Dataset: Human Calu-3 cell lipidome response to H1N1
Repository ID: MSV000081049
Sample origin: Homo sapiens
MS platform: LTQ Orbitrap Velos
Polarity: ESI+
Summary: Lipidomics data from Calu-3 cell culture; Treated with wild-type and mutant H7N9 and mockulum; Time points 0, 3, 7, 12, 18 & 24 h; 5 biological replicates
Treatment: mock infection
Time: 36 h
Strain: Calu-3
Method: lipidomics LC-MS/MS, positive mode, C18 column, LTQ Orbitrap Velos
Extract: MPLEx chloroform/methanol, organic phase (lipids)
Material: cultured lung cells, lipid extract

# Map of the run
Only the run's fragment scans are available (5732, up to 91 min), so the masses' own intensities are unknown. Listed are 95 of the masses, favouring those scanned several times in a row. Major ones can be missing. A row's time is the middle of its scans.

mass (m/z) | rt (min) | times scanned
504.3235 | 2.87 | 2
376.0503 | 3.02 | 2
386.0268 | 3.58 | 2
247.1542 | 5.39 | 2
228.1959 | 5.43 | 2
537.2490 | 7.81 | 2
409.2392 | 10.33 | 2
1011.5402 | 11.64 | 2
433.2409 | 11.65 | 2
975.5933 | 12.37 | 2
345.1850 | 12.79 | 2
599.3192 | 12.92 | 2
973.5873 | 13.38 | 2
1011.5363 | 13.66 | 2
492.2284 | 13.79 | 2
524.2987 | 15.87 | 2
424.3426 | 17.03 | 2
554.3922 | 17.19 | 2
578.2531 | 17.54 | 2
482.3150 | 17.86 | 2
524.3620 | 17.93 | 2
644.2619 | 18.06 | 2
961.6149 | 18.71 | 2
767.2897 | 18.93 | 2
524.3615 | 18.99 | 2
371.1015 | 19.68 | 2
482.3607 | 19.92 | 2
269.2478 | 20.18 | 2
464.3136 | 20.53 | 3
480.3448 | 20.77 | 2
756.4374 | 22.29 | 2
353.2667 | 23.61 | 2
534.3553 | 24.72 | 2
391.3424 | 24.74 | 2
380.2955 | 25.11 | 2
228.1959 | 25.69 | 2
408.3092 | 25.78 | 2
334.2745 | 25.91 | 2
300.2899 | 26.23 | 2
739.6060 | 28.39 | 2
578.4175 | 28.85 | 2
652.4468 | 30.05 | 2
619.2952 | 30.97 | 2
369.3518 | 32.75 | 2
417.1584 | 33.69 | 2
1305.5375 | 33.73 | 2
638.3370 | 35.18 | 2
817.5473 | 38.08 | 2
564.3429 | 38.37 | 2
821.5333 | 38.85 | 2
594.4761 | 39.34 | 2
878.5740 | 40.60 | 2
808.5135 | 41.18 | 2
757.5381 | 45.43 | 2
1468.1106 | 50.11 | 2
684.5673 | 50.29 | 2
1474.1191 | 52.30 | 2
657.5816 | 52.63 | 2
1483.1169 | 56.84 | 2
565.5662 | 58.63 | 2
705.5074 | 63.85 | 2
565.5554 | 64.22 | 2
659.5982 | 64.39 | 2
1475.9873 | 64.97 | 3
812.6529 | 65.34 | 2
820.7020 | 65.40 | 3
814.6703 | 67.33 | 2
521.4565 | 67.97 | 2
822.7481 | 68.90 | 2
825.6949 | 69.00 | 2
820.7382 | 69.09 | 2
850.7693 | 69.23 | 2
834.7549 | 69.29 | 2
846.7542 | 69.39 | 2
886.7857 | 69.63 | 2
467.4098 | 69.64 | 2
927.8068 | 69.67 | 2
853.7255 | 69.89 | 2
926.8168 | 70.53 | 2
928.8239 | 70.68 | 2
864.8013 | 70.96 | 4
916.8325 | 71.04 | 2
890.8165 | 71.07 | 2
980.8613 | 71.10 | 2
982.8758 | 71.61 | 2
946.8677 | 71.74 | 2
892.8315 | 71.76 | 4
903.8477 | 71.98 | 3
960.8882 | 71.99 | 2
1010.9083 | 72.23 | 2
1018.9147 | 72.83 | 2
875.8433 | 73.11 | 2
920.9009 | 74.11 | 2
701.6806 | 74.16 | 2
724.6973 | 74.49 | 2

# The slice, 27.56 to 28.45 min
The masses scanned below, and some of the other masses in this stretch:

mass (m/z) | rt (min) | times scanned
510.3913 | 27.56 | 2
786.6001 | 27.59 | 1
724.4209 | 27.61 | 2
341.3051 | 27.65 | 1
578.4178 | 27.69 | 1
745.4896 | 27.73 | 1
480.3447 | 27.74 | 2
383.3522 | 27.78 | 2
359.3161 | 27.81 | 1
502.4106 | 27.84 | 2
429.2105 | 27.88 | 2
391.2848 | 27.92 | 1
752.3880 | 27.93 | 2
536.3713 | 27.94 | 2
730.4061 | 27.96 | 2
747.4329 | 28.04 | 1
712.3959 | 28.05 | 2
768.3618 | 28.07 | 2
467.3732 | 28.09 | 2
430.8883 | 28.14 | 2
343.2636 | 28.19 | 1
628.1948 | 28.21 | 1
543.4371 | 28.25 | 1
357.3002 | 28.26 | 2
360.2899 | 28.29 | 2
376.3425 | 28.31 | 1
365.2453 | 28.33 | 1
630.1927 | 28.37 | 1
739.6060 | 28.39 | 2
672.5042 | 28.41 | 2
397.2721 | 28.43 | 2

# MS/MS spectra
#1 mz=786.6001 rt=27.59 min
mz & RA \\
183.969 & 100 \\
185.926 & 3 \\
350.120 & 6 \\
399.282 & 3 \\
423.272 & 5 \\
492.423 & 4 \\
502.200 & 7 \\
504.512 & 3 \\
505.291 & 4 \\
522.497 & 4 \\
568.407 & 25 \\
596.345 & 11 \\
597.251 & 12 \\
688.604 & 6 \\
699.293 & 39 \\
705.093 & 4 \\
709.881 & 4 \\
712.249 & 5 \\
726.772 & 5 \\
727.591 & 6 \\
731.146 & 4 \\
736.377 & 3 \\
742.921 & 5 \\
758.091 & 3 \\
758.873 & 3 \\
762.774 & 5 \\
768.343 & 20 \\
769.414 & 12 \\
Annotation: Ion formula probably C44H85NO8P+.

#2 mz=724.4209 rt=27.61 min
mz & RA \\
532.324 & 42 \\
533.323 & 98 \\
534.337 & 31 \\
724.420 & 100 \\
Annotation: Ion formula probably C42H57N3NaO6+. The selected precursor is its M+2 isotope peak.

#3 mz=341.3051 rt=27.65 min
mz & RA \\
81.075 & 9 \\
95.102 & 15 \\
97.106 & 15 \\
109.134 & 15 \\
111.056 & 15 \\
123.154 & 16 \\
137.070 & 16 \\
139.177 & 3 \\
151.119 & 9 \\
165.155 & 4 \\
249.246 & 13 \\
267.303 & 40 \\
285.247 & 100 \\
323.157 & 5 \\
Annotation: Ion formula probably C21H41O3+. A better scan would help confirm this.

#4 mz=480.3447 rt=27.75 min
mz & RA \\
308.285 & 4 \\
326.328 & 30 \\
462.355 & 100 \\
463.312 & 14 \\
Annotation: Ion formula C24H51NO6P+; adduct and structure open. A better scan would help confirm this. Much of the strong signal is not assigned to this ion.

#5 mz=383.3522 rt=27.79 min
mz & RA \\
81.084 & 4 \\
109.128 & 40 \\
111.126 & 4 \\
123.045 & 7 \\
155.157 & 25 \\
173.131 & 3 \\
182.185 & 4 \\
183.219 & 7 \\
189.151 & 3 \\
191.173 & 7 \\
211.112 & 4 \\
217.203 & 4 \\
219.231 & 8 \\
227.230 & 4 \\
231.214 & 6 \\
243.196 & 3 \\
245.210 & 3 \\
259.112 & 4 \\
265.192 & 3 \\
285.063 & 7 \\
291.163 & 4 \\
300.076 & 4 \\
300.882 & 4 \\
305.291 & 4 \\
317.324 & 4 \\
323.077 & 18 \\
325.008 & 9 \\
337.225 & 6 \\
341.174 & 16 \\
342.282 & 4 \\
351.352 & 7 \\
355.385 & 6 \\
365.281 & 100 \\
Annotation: Ion formula C24H47O3+; adduct and structure open. A better scan would help confirm this.

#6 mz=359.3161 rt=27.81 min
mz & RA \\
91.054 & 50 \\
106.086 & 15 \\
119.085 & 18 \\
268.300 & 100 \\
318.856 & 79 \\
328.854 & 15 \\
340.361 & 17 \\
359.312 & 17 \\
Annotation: Ion formula probably C21H43O4+. This ion alone may not settle the call.

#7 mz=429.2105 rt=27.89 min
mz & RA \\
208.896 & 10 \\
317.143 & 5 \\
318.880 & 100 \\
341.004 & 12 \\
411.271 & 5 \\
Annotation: Ion formula probably C20H38NaO4S2+. This ion alone may not settle the call. Much of the strong signal is not assigned to this ion.

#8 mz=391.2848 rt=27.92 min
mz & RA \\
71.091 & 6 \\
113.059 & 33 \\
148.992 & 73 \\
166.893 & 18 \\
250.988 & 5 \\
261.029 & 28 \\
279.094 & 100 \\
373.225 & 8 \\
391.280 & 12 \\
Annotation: Ion formula probably C24H39O4+. A better scan would help confirm this. Much of the strong signal is not assigned to this ion.

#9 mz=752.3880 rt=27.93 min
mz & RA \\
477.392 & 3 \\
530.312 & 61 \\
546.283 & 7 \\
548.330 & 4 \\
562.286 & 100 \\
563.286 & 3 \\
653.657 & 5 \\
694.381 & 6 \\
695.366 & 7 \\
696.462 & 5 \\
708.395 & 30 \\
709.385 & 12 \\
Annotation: Candidate ion formulas, none certain: C42H55N3NaO8+, score 0.12. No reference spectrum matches.

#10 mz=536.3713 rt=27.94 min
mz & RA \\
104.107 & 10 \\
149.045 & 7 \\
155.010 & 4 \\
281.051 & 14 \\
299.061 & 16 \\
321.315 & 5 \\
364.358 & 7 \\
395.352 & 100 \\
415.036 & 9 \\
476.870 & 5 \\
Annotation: Level 3: LPE 22:1 | C27H54NO7P | [M+H]+.
Peak formulas, by exact mass:
155.010: C3H8O5P+
321.315: C22H41O+
364.358: C24H46NO+
395.352: C25H47O3+

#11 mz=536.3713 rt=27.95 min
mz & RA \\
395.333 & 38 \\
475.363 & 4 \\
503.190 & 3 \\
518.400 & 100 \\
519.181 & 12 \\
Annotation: Ion formula C27H55NO7P+; adduct and structure open. A better scan would help confirm this. Much of the strong signal is not assigned to this ion.

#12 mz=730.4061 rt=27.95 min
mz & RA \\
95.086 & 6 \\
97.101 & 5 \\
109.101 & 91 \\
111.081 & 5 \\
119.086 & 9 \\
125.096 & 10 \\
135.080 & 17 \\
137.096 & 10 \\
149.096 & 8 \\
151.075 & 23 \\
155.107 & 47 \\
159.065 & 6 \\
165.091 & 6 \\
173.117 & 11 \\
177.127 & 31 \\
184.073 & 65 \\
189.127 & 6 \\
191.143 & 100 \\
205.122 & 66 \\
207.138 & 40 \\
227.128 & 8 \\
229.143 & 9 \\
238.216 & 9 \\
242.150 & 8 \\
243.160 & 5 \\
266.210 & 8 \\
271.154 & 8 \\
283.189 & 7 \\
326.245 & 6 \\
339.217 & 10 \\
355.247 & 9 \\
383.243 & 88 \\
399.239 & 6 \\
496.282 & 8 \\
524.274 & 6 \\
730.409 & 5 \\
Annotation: By mass alone: 173.117 C9H17O3+, 159.065 C7H11O4+, 155.107 C9H15O2+, 149.096 C10H13O+, 137.096 C9H13O+, 135.080 C9H11O+, 125.096 C8H13O+, 119.086 C9H11+, 109.101 C8H13+, 95.086 C7H11+. No confident formula. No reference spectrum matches.

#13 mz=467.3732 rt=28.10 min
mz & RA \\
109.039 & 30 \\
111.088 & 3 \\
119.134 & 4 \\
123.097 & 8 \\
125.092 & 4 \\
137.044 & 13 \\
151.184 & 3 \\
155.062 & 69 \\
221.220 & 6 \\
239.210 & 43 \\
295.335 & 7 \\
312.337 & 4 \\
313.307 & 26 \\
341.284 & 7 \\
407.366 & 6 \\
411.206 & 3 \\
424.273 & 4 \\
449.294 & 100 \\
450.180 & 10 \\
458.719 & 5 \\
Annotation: Ion formula probably C28H51O5+. A better scan would help confirm this. Much of the strong signal is not assigned to this ion.

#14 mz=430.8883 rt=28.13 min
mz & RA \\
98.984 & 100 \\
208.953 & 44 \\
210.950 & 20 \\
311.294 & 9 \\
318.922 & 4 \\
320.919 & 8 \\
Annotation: Reads as inorganic or metal-containing ion.

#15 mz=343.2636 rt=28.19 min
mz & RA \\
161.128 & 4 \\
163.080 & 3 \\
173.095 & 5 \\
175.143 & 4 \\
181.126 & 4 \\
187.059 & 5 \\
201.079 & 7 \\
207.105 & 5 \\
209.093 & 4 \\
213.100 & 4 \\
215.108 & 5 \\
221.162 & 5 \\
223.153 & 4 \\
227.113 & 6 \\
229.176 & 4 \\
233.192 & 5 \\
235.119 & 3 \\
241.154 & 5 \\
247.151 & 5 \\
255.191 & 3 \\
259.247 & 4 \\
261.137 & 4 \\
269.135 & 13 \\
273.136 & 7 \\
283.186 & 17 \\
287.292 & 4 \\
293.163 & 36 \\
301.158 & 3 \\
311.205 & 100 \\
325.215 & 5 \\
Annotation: Ion formula C23H35O2+; adduct and structure open. A better scan would help confirm this. Much of the strong signal is not assigned to this ion.

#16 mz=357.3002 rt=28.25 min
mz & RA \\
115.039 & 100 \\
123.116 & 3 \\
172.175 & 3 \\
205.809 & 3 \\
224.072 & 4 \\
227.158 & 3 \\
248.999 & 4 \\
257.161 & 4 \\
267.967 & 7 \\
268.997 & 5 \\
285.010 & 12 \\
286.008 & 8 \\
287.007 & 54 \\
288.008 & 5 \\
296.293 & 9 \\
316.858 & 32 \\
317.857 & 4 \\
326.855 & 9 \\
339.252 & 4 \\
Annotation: Ion formula probably C21H41O4+.
Peak formulas, by exact mass:
115.039: C5H7O3+

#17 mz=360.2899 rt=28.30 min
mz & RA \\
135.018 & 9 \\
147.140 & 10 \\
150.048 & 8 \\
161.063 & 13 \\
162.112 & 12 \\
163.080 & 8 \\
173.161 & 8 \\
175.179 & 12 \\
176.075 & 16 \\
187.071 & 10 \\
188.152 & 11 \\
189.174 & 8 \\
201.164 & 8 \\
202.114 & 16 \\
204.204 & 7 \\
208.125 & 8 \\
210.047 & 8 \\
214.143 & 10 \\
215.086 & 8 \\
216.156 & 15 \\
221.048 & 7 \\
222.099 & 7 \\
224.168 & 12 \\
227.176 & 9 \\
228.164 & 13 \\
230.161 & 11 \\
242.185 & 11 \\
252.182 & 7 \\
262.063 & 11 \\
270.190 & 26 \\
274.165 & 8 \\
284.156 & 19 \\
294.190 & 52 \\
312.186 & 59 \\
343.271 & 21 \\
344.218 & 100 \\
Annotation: Ion formula probably C23H38NO2+. A better scan would help confirm this. Much of the strong signal is not assigned to this ion.

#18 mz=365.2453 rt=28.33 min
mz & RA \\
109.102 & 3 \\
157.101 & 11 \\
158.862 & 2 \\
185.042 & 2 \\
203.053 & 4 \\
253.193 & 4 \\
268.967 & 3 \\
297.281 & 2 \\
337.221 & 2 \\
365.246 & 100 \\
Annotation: Ion formula probably C23H34NaO2+. This ion alone may not settle the call.
Peak formulas, by exact mass:
109.102: C8H13+
157.101: C12H13+
365.246: precursor

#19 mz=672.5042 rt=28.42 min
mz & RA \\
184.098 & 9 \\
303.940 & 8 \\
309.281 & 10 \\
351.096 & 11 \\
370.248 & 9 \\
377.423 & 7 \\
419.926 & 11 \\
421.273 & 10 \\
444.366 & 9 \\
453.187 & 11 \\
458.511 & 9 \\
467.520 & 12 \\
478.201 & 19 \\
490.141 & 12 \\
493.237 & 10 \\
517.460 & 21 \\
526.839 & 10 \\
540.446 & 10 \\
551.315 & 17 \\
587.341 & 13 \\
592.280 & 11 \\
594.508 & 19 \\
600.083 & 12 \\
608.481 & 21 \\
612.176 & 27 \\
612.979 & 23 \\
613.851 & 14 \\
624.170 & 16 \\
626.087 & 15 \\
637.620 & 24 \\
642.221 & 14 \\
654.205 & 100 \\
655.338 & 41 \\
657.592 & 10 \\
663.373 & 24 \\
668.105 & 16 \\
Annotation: Ion formula C37H70NO9+; adduct and structure open. A better scan would help confirm this.

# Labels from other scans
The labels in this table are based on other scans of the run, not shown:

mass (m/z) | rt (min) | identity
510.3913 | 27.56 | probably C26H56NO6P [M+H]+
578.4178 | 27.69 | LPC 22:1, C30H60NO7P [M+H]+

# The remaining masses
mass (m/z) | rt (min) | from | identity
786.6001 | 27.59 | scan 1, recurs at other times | tentatively C44H85NO8P+ (perhaps background, or a peak's tail)
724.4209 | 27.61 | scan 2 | perhaps an isotope peak of C42H57N3NaO6+
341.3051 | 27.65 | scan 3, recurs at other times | tentatively C21H41O3+ (perhaps background, or a peak's tail)
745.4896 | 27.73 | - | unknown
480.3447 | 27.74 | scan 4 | probably C24H51NO6P+ (the spectrum may be mixed)
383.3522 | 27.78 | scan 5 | probably C24H47O3+
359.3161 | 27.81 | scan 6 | tentatively C21H43O4+
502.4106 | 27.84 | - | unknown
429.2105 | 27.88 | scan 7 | tentatively C20H38NaO4S2+ (the spectrum may be mixed)
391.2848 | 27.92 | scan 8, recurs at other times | tentatively C24H39O4+ (the spectrum may be mixed) (perhaps background, or a peak's tail)
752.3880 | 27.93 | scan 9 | unknown
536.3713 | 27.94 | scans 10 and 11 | LPE 22:1, C27H54NO7P [M+H]+
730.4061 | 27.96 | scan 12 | unknown
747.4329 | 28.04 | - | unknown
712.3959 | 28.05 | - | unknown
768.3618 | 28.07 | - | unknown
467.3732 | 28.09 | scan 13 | tentatively C28H51O5+ (the spectrum may be mixed)
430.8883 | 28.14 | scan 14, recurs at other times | probably an inorganic or metal-containing ion (perhaps background, or a peak's tail)
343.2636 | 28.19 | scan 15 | probably C23H35O2+ (the spectrum may be mixed)
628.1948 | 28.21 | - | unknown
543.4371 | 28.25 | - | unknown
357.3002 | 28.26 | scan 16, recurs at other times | tentatively C21H41O4+ (perhaps background, or a peak's tail)
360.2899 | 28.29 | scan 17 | tentatively C23H38NO2+ (the spectrum may be mixed)
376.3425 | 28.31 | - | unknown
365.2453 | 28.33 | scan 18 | tentatively C23H34NaO2+
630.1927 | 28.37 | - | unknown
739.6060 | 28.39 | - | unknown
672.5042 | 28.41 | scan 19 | probably C37H70NO9+
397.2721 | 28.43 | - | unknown